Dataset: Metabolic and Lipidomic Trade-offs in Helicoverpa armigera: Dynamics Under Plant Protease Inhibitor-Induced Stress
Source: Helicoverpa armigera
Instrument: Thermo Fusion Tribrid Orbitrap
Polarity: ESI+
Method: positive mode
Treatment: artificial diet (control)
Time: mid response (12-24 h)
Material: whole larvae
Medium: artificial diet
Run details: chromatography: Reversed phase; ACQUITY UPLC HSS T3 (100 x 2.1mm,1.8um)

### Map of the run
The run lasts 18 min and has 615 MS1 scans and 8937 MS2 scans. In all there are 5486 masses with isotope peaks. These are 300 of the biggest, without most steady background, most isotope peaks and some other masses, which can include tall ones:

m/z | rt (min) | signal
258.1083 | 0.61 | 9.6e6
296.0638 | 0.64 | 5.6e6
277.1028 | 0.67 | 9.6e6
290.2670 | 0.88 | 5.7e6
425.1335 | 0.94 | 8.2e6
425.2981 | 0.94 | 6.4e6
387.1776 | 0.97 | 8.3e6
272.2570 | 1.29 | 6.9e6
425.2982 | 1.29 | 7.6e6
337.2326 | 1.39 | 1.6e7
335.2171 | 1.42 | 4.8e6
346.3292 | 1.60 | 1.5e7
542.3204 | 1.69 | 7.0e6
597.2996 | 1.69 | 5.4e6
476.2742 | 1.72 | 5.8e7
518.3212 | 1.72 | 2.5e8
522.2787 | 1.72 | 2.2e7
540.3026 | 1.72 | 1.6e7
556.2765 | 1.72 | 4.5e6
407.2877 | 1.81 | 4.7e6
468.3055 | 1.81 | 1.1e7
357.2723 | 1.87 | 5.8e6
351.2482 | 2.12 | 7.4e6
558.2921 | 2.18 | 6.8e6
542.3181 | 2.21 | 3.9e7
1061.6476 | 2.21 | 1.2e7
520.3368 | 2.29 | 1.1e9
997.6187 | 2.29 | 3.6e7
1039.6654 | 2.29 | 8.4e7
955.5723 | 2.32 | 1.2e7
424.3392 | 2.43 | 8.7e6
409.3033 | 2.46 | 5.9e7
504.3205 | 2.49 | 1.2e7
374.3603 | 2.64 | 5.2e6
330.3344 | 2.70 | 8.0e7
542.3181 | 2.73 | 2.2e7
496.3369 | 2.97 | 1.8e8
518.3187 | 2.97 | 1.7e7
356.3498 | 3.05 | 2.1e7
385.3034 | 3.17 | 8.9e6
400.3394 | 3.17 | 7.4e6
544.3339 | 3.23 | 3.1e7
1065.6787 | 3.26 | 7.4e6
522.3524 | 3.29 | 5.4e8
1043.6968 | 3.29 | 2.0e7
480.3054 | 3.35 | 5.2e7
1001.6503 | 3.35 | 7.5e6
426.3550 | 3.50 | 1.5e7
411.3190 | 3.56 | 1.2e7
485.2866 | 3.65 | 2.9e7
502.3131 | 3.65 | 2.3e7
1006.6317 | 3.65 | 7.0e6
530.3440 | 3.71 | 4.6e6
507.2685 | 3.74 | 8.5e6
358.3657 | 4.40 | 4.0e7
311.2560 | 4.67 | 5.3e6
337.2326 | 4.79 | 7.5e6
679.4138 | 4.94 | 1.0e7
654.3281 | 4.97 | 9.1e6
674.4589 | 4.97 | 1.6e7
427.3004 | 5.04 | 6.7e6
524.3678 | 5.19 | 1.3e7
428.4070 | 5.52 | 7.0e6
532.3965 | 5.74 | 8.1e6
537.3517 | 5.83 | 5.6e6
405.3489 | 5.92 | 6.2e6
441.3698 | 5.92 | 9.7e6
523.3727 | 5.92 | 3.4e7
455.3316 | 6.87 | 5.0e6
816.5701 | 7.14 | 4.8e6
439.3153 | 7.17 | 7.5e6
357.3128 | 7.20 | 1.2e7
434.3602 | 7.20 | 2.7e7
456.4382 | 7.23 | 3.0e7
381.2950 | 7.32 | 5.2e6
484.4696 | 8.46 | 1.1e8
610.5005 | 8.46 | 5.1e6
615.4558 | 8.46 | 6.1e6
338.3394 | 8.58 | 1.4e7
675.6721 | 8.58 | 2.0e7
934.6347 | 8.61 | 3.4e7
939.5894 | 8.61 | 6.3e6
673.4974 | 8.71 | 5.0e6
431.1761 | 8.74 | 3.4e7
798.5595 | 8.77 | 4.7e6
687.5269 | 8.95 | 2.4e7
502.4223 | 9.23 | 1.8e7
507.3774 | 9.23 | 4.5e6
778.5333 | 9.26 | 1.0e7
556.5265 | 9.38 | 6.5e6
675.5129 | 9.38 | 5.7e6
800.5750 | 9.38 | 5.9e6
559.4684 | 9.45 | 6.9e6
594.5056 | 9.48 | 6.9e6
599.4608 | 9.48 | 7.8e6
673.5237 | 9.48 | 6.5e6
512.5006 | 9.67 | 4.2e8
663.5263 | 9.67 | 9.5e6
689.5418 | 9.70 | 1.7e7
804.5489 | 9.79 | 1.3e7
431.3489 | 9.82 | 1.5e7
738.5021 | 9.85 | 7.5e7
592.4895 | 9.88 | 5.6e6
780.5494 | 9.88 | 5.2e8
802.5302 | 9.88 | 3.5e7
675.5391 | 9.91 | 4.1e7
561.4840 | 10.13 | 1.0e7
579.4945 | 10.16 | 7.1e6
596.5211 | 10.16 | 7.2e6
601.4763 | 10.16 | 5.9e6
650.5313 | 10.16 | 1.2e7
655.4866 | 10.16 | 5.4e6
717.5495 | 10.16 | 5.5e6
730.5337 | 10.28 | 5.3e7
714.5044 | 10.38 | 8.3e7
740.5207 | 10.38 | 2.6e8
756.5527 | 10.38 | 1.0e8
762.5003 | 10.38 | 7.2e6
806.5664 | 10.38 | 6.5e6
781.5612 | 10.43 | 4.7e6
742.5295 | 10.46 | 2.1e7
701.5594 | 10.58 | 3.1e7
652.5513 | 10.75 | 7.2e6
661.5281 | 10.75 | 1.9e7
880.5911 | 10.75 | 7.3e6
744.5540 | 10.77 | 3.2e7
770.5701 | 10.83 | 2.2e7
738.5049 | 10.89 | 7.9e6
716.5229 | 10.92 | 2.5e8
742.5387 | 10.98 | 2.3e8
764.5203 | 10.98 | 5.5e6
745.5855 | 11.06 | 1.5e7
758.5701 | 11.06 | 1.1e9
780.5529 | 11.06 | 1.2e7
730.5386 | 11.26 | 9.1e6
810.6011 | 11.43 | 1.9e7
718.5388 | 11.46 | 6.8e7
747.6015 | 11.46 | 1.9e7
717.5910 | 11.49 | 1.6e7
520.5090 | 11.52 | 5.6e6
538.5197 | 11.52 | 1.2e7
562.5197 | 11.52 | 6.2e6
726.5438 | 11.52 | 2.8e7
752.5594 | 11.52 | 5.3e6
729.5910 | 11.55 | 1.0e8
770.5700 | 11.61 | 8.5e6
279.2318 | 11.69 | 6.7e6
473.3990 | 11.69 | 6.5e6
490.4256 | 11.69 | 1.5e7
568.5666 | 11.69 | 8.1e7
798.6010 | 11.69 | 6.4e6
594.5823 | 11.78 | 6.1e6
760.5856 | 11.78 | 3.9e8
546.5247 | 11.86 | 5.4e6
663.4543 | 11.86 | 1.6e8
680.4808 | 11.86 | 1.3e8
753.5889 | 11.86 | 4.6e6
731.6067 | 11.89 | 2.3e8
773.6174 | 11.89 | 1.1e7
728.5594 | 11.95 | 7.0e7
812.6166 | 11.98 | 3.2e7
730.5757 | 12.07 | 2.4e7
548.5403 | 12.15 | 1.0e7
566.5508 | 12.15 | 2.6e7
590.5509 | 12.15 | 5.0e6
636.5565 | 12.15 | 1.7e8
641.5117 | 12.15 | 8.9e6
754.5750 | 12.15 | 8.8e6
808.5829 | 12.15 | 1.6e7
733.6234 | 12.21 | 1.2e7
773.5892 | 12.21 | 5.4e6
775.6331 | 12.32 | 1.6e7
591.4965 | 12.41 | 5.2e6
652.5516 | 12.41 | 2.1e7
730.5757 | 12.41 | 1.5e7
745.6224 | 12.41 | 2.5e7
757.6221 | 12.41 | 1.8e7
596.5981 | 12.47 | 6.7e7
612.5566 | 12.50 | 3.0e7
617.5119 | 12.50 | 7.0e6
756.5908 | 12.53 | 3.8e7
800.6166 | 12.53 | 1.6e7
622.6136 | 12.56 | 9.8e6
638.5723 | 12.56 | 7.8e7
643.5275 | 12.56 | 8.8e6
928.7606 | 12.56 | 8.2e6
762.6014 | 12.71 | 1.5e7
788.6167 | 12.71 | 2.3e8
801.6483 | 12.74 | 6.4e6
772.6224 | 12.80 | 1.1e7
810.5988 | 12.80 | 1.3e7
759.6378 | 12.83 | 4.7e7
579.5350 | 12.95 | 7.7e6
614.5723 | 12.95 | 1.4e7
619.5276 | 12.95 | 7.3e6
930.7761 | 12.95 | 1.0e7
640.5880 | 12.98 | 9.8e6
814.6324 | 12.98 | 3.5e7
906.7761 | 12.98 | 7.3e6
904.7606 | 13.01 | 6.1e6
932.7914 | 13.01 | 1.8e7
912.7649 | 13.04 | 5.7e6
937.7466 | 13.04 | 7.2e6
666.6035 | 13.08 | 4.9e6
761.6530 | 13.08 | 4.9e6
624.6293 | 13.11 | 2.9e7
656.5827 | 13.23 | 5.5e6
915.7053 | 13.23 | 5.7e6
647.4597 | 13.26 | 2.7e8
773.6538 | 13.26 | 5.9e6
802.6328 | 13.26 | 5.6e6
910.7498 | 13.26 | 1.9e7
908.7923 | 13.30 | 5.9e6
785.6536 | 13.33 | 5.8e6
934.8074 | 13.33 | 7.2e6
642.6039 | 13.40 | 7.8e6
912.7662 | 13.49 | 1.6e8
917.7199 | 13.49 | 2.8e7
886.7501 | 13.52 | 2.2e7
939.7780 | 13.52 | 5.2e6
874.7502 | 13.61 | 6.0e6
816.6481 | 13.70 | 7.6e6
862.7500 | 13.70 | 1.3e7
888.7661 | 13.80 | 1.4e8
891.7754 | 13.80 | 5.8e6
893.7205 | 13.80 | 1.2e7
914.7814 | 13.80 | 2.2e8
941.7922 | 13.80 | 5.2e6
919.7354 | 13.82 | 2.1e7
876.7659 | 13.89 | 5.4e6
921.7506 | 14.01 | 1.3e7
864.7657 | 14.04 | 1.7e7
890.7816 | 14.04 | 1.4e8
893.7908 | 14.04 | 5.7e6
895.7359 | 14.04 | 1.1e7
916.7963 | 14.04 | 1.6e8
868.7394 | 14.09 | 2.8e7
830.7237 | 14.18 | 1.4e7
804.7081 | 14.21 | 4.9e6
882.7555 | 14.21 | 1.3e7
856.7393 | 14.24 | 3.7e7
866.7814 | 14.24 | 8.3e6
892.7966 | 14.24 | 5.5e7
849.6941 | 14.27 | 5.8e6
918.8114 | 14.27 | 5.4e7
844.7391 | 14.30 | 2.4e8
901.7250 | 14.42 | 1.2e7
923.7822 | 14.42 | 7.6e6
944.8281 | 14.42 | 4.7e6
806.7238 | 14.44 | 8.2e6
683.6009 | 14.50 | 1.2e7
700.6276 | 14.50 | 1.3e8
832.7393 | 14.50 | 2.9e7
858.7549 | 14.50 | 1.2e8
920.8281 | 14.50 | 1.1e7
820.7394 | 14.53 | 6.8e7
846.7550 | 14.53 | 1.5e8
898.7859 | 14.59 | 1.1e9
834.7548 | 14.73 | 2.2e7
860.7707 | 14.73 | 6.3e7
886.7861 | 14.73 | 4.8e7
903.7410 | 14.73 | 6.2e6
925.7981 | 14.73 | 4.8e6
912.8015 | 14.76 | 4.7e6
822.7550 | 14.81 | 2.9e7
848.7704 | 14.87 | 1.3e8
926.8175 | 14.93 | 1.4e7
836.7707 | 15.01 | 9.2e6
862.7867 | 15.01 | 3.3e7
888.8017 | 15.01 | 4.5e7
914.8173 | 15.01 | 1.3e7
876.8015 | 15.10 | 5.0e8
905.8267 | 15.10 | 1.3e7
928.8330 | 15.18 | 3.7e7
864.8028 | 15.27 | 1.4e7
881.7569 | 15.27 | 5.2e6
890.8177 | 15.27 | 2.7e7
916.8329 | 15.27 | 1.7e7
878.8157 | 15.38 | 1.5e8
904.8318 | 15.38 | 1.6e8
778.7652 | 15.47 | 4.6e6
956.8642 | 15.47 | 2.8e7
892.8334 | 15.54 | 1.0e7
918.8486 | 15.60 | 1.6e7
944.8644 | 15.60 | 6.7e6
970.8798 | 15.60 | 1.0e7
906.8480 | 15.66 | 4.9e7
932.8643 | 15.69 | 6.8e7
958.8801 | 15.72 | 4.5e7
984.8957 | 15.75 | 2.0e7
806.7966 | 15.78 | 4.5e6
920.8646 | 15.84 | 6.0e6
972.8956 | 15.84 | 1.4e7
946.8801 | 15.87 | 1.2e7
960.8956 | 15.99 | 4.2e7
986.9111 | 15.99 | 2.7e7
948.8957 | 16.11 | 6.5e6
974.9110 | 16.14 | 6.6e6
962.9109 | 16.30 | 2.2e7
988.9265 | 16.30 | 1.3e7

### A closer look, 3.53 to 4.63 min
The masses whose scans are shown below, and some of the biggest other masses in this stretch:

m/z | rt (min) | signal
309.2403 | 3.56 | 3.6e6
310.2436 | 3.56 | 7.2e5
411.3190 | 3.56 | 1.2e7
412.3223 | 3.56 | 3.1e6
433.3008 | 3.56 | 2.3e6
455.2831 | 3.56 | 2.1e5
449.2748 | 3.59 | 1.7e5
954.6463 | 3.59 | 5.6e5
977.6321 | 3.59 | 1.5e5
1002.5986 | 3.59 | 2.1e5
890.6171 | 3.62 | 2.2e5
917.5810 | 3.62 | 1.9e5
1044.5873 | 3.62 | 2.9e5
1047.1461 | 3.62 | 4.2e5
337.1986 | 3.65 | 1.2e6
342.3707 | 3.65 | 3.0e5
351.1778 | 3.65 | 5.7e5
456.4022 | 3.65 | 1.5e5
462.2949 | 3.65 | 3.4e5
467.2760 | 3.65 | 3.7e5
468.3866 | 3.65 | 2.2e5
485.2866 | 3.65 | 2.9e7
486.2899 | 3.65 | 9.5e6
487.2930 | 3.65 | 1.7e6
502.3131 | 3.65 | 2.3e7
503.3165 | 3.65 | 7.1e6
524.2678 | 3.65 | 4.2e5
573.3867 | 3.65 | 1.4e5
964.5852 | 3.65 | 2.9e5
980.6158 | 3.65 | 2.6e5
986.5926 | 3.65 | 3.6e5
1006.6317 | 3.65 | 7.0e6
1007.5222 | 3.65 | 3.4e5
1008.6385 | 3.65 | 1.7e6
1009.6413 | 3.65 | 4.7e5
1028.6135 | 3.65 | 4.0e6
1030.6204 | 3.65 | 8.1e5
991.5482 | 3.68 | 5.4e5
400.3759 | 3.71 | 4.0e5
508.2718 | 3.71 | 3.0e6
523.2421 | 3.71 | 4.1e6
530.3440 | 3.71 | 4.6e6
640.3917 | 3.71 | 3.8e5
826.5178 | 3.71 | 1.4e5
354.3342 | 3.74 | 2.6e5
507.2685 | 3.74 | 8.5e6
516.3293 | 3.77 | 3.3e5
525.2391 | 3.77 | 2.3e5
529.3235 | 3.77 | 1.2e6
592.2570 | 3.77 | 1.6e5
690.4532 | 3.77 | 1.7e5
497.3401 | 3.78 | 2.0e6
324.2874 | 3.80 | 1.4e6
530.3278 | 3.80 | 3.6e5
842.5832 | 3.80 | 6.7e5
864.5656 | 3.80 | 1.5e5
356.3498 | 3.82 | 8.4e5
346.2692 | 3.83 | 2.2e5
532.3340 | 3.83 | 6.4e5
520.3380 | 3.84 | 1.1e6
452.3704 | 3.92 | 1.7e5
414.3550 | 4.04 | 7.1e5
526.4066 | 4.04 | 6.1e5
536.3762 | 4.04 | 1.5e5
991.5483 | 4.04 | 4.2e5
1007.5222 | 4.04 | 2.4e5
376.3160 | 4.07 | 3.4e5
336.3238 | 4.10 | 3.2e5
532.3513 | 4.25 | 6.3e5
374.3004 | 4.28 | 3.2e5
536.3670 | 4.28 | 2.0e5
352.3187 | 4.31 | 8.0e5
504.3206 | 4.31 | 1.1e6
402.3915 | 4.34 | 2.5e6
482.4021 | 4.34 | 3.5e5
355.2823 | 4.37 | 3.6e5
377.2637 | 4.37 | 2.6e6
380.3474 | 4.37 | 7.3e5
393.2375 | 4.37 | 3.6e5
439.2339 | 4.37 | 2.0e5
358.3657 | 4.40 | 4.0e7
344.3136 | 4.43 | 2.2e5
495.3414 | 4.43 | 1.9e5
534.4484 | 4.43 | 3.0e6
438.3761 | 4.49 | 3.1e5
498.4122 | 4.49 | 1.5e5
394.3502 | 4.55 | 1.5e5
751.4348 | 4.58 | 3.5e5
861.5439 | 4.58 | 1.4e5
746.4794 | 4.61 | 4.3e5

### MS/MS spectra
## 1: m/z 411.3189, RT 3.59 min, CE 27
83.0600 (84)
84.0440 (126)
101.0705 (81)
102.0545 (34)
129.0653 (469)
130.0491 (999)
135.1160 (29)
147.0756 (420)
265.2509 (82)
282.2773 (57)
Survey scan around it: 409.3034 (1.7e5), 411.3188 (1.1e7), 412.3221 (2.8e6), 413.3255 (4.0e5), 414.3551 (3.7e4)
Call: C23H43N2O4+; most likely C23H42N2O4 as [M+H]+. No structure assigned. Likely class: Carboxylic acids and derivatives.
Peak formulas, by exact mass: 282.2773 C18H36NO+; 265.2509 C18H33O+; 147.0756 C5H11N2O3+; 130.0491 C5H8NO3+; 129.0653 C5H9N2O2+; 101.0705 C4H9N2O+; 84.0440 C4H6NO+; 83.0600 C4H7N2+

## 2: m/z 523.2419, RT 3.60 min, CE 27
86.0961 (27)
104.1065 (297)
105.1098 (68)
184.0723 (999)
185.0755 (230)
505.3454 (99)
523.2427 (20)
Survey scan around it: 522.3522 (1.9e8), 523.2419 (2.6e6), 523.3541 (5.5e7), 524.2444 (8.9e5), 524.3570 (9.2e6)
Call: Candidate ion formulas, none certain: C27H36N2NaO7+ 0.10. By mass alone: 104.1065 C5H14NO+. Possible markers: 104.1065 (choline). The spectrum may be mixed.

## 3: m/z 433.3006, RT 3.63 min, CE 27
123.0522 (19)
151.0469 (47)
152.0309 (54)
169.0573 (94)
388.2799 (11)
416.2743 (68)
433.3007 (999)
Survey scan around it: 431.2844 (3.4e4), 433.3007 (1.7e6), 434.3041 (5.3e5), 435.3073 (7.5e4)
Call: Comes out with scan 1, and the two masses fit one molecule, C23H42N2O4, as [M+H]+ there and [M+Na]+ here. Probably FA 18:1 amide of glutamine, C23H42N2O4, as [M+Na]+.
Peak formulas, by exact mass: 433.3007 C23H42N2NaO4+ (precursor); 416.2743 C23H39NNaO4+ (NH3 lost); 388.2799 C22H39NNaO3+ (CH3NO lost); 169.0573 C5H10N2NaO3+; 152.0309 C5H7NNaO3+; 151.0469 C5H8N2NaO2+; 123.0522 C4H8N2NaO+

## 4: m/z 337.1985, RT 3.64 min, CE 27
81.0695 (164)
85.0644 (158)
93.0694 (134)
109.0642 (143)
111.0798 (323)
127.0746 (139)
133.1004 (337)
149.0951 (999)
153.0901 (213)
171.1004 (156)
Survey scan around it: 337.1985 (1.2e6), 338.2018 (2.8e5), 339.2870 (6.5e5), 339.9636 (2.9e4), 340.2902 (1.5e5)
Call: Composition C19H29O5+; not identified further. May be an in-source fragment.
Peak formulas, by exact mass: 171.1004 C9H15O3+; 153.0901 C9H13O2+; 149.0951 C10H13O+; 133.1004 C10H13+; 127.0746 C7H11O2+; 111.0798 C7H11O+; 109.0642 C7H9O+; 93.0694 C7H9+; 85.0644 C5H9O+; 81.0695 C6H9+

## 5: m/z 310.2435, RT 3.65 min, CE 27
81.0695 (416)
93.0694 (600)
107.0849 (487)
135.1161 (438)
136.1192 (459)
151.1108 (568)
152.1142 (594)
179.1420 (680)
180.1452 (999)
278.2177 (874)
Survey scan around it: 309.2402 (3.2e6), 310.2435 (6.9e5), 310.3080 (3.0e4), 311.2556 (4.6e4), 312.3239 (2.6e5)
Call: By mass alone: 107.0849 C8H11+, 93.0694 C7H9+, 81.0695 C6H9+.

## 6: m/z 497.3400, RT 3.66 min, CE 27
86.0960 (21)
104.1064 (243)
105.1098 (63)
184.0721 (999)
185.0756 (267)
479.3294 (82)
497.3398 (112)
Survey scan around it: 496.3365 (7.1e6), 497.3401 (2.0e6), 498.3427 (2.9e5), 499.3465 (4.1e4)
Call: Ion formula probably C24H51NO7P+. What was isolated is the M+1 isotope of that ion.

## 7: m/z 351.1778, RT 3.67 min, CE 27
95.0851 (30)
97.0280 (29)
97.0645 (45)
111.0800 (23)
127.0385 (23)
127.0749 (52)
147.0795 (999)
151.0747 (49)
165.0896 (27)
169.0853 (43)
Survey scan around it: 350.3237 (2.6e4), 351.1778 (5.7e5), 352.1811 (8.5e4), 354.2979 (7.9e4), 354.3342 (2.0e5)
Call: Composition C19H27O6+; not identified further.
Peak formulas, by exact mass: 169.0853 C9H13O3+; 151.0747 C9H11O2+; 147.0795 C10H11O+; 127.0749 C7H11O2+; 97.0645 C6H9O+

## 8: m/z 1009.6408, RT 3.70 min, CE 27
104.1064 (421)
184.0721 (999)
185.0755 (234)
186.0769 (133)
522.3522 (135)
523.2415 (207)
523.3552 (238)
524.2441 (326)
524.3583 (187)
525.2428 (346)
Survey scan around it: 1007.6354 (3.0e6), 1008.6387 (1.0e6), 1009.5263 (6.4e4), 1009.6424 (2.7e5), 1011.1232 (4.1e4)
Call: By mass alone: 104.1064 C5H14NO+. Possible markers: 104.1064 (choline).

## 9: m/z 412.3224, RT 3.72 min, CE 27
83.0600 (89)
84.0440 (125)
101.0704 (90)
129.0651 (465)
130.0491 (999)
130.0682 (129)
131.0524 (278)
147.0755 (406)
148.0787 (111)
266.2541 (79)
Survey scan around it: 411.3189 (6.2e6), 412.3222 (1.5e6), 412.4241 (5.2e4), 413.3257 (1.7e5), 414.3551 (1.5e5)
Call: Ion formula probably C23H43N2O4+. What was isolated is the M+1 isotope of that ion.

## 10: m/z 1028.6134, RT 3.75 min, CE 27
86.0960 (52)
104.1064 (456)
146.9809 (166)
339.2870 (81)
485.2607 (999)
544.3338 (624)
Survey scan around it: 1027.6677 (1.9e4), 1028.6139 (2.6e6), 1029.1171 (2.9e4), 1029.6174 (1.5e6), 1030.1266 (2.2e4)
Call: By mass alone: 104.1064 C5H14NO+, 86.0960 C5H12N+. Possible markers: 104.1064 (choline).

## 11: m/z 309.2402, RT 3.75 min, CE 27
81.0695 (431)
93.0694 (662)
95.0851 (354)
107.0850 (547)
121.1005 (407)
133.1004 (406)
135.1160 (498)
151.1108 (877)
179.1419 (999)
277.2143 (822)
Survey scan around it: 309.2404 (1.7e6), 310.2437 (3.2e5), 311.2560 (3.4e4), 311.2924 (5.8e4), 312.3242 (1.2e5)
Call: Probably FA 18:3;O methyl ester, C19H32O3, as [M+H]+.
Peak formulas, by exact mass: 277.2143 C18H29O2+ (CH4O lost); 179.1419 C12H19O+; 151.1108 C10H15O+; 135.1160 C10H15+; 133.1004 C10H13+; 121.1005 C9H13+; 107.0850 C8H11+; 95.0851 C7H11+; 93.0694 C7H9+; 81.0695 C6H9+

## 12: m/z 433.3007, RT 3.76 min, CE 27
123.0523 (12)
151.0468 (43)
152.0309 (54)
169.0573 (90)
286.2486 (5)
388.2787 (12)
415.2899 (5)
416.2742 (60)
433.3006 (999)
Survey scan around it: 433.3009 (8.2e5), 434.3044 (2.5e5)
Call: Comes out with scan 1, and together they fit one molecule, C23H42N2O4, as [M+H]+ there and [M+Na]+ here. Probably FA 18:1 amide of glutamine, C23H42N2O4, as [M+Na]+.
Peak formulas, by exact mass: 433.3006 C23H42N2NaO4+ (precursor); 416.2742 C23H39NNaO4+ (NH3 lost); 415.2899 C23H40N2NaO3+ (H2O lost); 388.2787 C22H39NNaO3+ (CH3NO lost); 286.2486 C18H33NNa+; 169.0573 C5H10N2NaO3+; 152.0309 C5H7NNaO3+; 151.0468 C5H8N2NaO2+; 123.0523 C4H8N2NaO+

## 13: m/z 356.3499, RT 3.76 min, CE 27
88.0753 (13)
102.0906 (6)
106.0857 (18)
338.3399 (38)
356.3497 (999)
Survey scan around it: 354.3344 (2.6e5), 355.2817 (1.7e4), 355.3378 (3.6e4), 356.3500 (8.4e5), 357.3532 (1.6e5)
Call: Tentatively n-oleyldiethanolamine, CCCCCCCCC=CCCCCCCCCN(CCO)CCO or a related isomer (C22H45NO2, [M+H]+).
Peak formulas, by exact mass: 356.3497 C22H46NO2+ (precursor); 338.3399 C22H44NO+ (H2O lost); 106.0857 C4H12NO2+; 102.0906 C5H12NO+; 88.0753 C4H10NO+

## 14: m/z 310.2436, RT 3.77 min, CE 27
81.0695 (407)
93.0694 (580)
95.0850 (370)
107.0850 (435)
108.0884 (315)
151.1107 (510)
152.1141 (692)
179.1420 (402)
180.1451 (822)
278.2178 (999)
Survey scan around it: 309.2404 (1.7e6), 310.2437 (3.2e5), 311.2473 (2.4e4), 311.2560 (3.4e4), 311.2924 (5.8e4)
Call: By mass alone: 107.0850 C8H11+, 95.0850 C7H11+, 93.0694 C7H9+, 81.0695 C6H9+.

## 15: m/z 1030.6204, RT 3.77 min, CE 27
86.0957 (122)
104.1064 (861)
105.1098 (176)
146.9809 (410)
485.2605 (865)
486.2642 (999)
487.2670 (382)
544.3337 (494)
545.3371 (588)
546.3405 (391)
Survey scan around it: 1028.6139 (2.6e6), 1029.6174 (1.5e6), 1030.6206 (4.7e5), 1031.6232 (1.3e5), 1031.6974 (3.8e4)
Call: By mass alone: 104.1064 C5H14NO+, 86.0957 C5H12N+. Possible markers: 104.1064 (choline).

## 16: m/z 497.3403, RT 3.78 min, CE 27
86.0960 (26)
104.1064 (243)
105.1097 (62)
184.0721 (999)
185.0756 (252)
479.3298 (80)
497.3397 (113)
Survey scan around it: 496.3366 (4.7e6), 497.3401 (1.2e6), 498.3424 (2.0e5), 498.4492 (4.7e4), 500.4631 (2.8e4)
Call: Ion formula probably C24H51NO7P+. Likely class: Glycerophospholipids. What was isolated is the M+1 isotope of that ion.

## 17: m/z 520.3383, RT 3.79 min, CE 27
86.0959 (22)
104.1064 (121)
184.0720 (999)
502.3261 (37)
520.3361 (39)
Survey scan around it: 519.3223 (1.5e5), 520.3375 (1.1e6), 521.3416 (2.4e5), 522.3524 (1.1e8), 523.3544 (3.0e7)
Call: C26H51NO7P+; most likely C26H50NO7P as [M+H]+. No structure assigned. Likely class: Glycerophospholipids.
Peak formulas, by exact mass: 520.3361 C26H51NO7P+ (precursor); 184.0720 C5H15NO4P+; 104.1064 C5H14NO+

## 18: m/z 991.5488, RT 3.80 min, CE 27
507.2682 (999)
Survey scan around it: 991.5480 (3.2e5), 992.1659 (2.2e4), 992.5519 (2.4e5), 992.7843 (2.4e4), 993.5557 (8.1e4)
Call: Ion formula probably C58H80NaO12+. This ion alone may not settle the call.

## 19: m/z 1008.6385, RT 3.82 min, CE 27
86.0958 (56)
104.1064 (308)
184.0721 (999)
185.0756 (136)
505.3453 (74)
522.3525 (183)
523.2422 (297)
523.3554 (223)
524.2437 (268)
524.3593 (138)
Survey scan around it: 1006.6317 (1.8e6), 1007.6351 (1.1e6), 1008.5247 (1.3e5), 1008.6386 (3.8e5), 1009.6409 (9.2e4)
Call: By mass alone: 104.1064 C5H14NO+, 86.0958 C5H12N+. Possible markers: 104.1064 (choline).

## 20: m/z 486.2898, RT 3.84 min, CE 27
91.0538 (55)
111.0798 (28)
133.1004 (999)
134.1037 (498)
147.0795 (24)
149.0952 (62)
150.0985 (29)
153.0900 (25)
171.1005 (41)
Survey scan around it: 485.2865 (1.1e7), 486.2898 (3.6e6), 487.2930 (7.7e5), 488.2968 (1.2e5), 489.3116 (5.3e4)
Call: [M+H]+ of C29H40O6; best candidate, uncertain: CCCc1ccc(C2OC(C(O)CO)C3OC(c4ccc(CCC)cc4)OC(CCC)C3O2)cc1. What was isolated is the M+1 isotope of that ion.

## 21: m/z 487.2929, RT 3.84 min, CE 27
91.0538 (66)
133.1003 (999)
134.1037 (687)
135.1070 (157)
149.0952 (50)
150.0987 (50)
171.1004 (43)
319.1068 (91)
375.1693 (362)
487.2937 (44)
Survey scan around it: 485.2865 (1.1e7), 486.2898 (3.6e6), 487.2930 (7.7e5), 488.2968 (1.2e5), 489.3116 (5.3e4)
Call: By mass alone: 133.1003 C10H13+, 91.0538 C7H7+.

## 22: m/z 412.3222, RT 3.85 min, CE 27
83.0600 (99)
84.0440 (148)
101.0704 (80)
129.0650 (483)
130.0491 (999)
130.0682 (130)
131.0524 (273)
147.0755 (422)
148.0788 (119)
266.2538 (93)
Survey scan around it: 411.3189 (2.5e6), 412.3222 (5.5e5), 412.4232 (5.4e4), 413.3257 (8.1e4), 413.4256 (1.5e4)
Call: C23H43N2O4+; most likely C23H42N2O4 as [M+H]+. No structure assigned. What was isolated is the M+1 isotope of that ion.

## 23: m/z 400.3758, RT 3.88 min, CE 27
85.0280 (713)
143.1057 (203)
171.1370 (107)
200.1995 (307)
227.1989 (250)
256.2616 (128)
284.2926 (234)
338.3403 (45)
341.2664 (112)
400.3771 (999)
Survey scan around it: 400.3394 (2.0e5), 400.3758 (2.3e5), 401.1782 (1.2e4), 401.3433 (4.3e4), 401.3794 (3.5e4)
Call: Composition C24H50NO3+; not identified further.
Peak formulas, by exact mass: 400.3771 C24H50NO3+ (precursor); 338.3403 C22H44NO+ (C2H6O2 lost); 284.2926 C18H38NO+; 256.2616 C16H34NO+; 227.1989 C14H27O2+; 200.1995 C12H26NO+; 171.1370 C10H19O2+; 143.1057 C8H15O2+; 85.0280 C4H5O2+
Possible structures for C24H50NO3 [M]+ (probability): 0.07 CCCCCCCCCCCCCCCCCOC(CC(=O)O)C[N+](C)(C)C (in silico); 0.06 CCCCCCCCCCCCCCCCCOC(=O)CC(O)C[N+](C)(C)C (in silico); 0.87 not listed

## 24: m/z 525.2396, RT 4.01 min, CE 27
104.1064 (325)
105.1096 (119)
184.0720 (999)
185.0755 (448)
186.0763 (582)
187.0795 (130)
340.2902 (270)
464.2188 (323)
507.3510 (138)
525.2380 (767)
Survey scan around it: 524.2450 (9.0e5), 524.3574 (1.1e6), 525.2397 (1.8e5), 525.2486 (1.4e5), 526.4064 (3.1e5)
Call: By mass alone: 104.1064 C5H14NO+. Possible markers: 104.1064 (choline). The spectrum may be mixed.

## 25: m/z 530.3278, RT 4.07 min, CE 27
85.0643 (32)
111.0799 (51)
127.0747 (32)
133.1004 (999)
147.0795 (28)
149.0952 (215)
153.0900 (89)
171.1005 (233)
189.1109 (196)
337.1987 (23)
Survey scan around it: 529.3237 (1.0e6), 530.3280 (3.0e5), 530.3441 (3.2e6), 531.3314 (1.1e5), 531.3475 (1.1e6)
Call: [M+H]+ of C27H48NO7P. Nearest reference: LPE 22:4; the fit is partial. Belongs to lysophosphatidylethanolamine.
Peak formulas, by exact mass: 189.1109 C9H17O4+; 171.1005 C9H15O3+; 153.0900 C9H13O2+; 149.0952 C10H13O+; 147.0795 C10H11O+; 133.1004 C10H13+; 127.0747 C7H11O2+; 111.0799 C7H11O+

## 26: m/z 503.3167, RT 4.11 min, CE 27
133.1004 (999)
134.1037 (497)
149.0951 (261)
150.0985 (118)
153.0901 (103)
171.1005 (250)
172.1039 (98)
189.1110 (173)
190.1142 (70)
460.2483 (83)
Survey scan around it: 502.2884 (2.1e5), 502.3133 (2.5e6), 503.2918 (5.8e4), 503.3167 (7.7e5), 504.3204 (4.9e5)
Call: [M+NH4]+ of C29H40O6, probably CCCc1ccc(C2OC(C(O)CO)C3OC(c4ccc(CCC)cc4)OC(CCC)C3O2)cc1. What was isolated is the M+1 isotope of that ion.

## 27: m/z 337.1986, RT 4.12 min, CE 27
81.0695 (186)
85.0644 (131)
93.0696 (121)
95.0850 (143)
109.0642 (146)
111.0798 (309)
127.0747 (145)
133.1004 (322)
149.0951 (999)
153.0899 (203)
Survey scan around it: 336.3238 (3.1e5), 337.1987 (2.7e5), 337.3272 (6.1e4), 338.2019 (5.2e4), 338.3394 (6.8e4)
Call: Ion formula probably C19H29O5+. May be an in-source fragment.
Peak formulas, by exact mass: 153.0899 C9H13O2+; 149.0951 C10H13O+; 133.1004 C10H13+; 127.0747 C7H11O2+; 111.0798 C7H11O+; 109.0642 C7H9O+; 95.0850 C7H11+; 93.0696 C7H9+; 85.0644 C5H9O+; 81.0695 C6H9+

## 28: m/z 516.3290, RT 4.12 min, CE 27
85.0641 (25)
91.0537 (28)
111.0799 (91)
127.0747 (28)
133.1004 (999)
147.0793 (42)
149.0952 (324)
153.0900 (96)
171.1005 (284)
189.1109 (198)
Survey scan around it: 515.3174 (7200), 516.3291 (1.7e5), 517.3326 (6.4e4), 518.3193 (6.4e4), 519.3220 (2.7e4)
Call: Candidate ion formulas, none certain: C23H51NO9P+ 0.19. By mass alone: 133.1004 C10H13+.

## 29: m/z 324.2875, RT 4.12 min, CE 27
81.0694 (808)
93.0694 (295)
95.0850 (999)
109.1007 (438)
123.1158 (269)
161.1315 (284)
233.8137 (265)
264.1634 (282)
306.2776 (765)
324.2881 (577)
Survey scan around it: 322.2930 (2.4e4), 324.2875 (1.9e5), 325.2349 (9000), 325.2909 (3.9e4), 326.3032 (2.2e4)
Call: C20H38NO2+; most likely C20H37NO2 as [M+H]+. No structure assigned.
Peak formulas, by exact mass: 324.2881 C20H38NO2+ (precursor); 306.2776 C20H36NO+ (H2O lost); 161.1315 C12H17+; 123.1158 C9H15+; 109.1007 C8H13+; 95.0850 C7H11+; 93.0694 C7H9+; 81.0694 C6H9+

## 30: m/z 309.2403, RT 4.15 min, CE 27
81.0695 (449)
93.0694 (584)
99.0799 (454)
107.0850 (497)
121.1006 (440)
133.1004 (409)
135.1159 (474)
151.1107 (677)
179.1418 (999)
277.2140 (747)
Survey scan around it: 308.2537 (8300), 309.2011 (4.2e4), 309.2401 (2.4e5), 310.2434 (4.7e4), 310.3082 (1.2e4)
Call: Probably FA 18:3;O methyl ester, C19H32O3, as [M+H]+.
Peak formulas, by exact mass: 277.2140 C18H29O2+ (CH4O lost); 179.1418 C12H19O+; 151.1107 C10H15O+; 135.1159 C10H15+; 133.1004 C10H13+; 121.1006 C9H13+; 107.0850 C8H11+; 99.0799 C6H11O+; 93.0694 C7H9+; 81.0695 C6H9+

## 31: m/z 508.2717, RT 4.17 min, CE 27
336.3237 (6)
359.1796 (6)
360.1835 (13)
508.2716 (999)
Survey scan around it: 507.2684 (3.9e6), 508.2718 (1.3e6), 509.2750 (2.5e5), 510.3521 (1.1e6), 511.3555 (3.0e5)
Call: Ion formula probably C29H40NaO6+. What was isolated is the M+1 isotope of that ion.

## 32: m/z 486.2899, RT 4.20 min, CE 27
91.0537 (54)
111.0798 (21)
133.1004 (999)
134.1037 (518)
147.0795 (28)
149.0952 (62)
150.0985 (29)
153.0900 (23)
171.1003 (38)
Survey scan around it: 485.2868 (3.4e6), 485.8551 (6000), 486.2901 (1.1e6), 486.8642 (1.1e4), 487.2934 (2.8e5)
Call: [M+H]+ of C29H40O6; best candidate, uncertain: CCCc1ccc(C2OC(C(O)CO)C3OC(c4ccc(CCC)cc4)OC(CCC)C3O2)cc1. What was isolated is the M+1 isotope of that ion.

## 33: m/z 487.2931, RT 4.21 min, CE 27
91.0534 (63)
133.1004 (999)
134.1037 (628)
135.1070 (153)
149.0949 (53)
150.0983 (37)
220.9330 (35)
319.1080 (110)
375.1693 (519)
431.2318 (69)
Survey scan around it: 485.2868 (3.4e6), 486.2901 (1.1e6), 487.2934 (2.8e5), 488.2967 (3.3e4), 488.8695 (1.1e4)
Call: By mass alone: 133.1004 C10H13+, 91.0534 C7H7+.

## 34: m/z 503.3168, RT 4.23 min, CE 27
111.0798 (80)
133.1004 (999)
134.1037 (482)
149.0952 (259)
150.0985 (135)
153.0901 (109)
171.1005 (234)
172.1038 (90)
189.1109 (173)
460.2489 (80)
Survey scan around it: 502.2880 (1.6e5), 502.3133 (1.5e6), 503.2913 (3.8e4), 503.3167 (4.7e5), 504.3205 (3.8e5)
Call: [M+NH4]+ of C29H40O6, probably CCCc1ccc(C2OC(C(O)CO)C3OC(c4ccc(CCC)cc4)OC(CCC)C3O2)cc1. Likely class: Benzene and substituted derivatives. What was isolated is the M+1 isotope of that ion.

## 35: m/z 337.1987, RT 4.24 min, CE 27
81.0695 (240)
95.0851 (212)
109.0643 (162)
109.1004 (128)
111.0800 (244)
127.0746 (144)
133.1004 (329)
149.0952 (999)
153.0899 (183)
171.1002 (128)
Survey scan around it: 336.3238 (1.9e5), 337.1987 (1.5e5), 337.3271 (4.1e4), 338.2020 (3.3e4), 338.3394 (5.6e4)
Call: Ion formula probably C19H29O5+. May be an in-source fragment.
Peak formulas, by exact mass: 171.1002 C9H15O3+; 153.0899 C9H13O2+; 149.0952 C10H13O+; 133.1004 C10H13+; 127.0746 C7H11O2+; 111.0800 C7H11O+; 109.1004 C8H13+; 109.0643 C7H9O+; 95.0851 C7H11+; 81.0695 C6H9+

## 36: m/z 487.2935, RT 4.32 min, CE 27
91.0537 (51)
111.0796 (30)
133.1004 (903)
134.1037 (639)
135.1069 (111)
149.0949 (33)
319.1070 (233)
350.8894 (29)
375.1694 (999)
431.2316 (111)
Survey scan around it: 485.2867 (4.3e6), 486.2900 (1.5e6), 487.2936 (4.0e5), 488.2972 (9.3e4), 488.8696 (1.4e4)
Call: By mass alone: 133.1004 C10H13+, 91.0537 C7H7+.

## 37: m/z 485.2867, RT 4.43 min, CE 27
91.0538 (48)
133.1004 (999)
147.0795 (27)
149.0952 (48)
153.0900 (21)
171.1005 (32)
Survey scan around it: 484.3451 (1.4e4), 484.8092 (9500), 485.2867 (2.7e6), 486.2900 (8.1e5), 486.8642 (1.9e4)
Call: C29H40O6, [M+H]+: CCCc1ccc(C2OC(C(O)CO)C3OC(c4ccc(CCC)cc4)OC(CCC)C3O2)cc1 or an isomer (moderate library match).
Peak formulas, by exact mass: 153.0900 C9H13O2+; 149.0952 C10H13O+; 147.0795 C10H11O+; 133.1004 C10H13+; 91.0538 C7H7+

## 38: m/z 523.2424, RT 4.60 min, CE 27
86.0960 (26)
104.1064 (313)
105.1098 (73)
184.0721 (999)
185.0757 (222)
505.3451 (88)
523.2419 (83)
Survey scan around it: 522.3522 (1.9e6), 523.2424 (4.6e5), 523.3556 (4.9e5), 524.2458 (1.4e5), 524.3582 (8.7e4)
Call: Elutes with scan 37, and together they fit one molecule, C29H40O6, as [M+H]+ there and [M+K]+ here. Going by this scan only: Candidate ion formulas, none certain: C27H36N2NaO7+ 0.14. By mass alone: 104.1064 C5H14NO+. Possible markers: 104.1064 (choline). The spectrum may be mixed.

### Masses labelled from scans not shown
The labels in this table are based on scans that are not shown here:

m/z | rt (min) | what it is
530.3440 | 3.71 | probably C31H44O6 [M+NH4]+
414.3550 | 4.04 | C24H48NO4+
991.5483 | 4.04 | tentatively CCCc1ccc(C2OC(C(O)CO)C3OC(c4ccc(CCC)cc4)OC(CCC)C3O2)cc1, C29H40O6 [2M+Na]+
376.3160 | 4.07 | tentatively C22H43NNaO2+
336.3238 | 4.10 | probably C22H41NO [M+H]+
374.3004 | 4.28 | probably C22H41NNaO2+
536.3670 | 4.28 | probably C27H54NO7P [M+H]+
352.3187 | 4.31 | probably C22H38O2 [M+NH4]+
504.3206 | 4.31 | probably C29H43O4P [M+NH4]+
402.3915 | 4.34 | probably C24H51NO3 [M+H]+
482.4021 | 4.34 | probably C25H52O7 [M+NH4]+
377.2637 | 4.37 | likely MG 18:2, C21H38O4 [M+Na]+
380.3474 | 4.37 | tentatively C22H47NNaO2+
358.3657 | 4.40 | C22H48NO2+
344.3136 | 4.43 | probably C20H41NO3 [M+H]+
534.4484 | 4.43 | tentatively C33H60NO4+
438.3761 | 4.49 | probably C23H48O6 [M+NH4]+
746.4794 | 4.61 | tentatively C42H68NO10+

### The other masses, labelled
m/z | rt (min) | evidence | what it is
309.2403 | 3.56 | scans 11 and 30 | likely FA 18:3;O methyl ester, C19H32O3 [M+H]+
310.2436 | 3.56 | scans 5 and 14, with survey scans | probably an isotope peak of 309.2403
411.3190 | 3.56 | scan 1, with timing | probably [M+H]+ of the molecule that gives 433.3008 (likely FA 18:1 amide of glutamine)
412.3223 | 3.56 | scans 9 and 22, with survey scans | probably an isotope peak of 411.3190
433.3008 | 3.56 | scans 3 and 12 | likely FA 18:1 amide of glutamine, C23H42N2O4 [M+Na]+
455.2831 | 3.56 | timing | probably [M+2Na-H]+ of the molecule that gives 433.3008 (likely FA 18:1 amide of glutamine)
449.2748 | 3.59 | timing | probably [M+K]+ of the molecule that gives 433.3008 (likely FA 18:1 amide of glutamine)
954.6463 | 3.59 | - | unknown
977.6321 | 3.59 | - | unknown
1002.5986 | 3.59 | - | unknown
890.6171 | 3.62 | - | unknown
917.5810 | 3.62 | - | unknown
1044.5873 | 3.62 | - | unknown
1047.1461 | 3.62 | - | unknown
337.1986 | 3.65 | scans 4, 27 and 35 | C19H29O5+
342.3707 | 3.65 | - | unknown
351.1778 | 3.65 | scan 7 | C19H27O6+
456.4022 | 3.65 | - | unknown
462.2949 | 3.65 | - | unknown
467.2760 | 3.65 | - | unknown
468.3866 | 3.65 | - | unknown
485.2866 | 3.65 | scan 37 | tentatively CCCc1ccc(C2OC(C(O)CO)C3OC(c4ccc(CCC)cc4)OC(CCC)C3O2)cc1 or an isomer, C29H40O6 [M+H]+
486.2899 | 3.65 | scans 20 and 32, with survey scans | probably an isotope peak of 485.2866
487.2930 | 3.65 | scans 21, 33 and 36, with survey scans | probably an isotope peak of 485.2866
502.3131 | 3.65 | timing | probably [M+NH4]+ of the molecule that gives 485.2866 (C29H40O6)
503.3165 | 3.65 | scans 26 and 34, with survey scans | probably an isotope peak of 502.3131
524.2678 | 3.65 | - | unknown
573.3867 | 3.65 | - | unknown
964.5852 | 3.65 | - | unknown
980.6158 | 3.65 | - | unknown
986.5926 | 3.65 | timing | probably [2M+NH4]+ of the molecule that gives 485.2866 (C29H40O6)
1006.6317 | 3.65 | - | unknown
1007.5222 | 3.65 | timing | probably [2M+K]+ of the molecule that gives 485.2866 (C29H40O6)
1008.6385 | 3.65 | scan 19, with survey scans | probably an isotope peak of 1006.6317
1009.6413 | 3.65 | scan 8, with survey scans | probably an isotope peak of 1006.6317
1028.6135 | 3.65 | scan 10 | unknown
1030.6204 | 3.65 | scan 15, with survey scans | probably an isotope peak of 1028.6135
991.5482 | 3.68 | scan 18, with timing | probably [2M+Na]+ of the molecule that gives 485.2866 (C29H40O6)
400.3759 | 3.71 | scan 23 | C24H50NO3+
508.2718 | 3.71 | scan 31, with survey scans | probably an isotope peak of 507.2685
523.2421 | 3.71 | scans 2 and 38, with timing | probably [M+K]+ of the molecule that gives 485.2866 (C29H40O6)
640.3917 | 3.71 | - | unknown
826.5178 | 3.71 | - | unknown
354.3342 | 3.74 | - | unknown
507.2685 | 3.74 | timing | probably [M+Na]+ of the molecule that gives 485.2866 (C29H40O6)
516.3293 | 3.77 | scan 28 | unknown
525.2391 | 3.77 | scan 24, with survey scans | probably an isotope peak of 523.2421
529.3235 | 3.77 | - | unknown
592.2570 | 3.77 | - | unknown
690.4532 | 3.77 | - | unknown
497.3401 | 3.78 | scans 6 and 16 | perhaps an isotope peak of C24H51NO7P+
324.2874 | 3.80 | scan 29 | probably C20H37NO2 [M+H]+
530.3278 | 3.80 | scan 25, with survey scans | probably an isotope peak of 529.3235, and not the ion that its scan alone suggests
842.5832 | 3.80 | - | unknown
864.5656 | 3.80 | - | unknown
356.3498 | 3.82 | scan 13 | tentatively n-oleyldiethanolamine or an isomer, C22H45NO2 [M+H]+, usually a lab contaminant
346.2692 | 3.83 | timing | probably [M+Na]+ of the molecule that gives 324.2874 (C20H37NO2)
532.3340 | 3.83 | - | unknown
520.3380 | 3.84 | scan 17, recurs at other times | probably C26H50NO7P [M+H]+ (perhaps background, or a peak's tail)
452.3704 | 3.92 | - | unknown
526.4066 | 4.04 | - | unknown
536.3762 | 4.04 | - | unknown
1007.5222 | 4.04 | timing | probably [2M+K]+ of the molecule that gives 991.5483 (C29H40O6)
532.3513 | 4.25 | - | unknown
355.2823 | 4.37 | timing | probably [M+H]+ of the molecule that gives 377.2637 (likely MG 18:2)
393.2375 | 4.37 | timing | probably [M+K]+ of the molecule that gives 377.2637 (likely MG 18:2)
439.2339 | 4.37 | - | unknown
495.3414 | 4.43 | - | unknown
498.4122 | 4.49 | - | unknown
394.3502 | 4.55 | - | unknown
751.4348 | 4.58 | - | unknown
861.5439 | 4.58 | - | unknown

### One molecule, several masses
- At 3.56 min, 4 masses probably come from one molecule, likely FA 18:1 amide of glutamine (C23H42N2O4): 433.3008 [M+Na]+, 411.3190 [M+H]+, 449.2748 [M+K]+ and 455.2831 [M+2Na-H]+.
- At 3.65 min, 7 masses probably come from one molecule, tentatively CCCc1ccc(C2OC(C(O)CO)C3OC(c4ccc(CCC)cc4)OC(CCC)C3O2)cc1 or an isomer (C29H40O6): 485.2866 [M+H]+, 507.2685 [M+Na]+, 502.3131 [M+NH4]+, 523.2421 [M+K]+, 991.5482 [2M+Na]+, 986.5926 [2M+NH4]+ and 1007.5222 [2M+K]+.
- At 3.80 min, 2 masses probably come from one molecule, C20H37NO2: 324.2874 [M+H]+ and 346.2692 [M+Na]+.
- At 4.04 min, 2 masses probably come from one molecule, tentatively CCCc1ccc(C2OC(C(O)CO)C3OC(c4ccc(CCC)cc4)OC(CCC)C3O2)cc1 (C29H40O6): 991.5483 [2M+Na]+ and 1007.5222 [2M+K]+.
- At 4.37 min, 3 masses probably come from one molecule, likely MG 18:2 (C21H38O4): 377.2637 [M+Na]+, 355.2823 [M+H]+ and 393.2375 [M+K]+.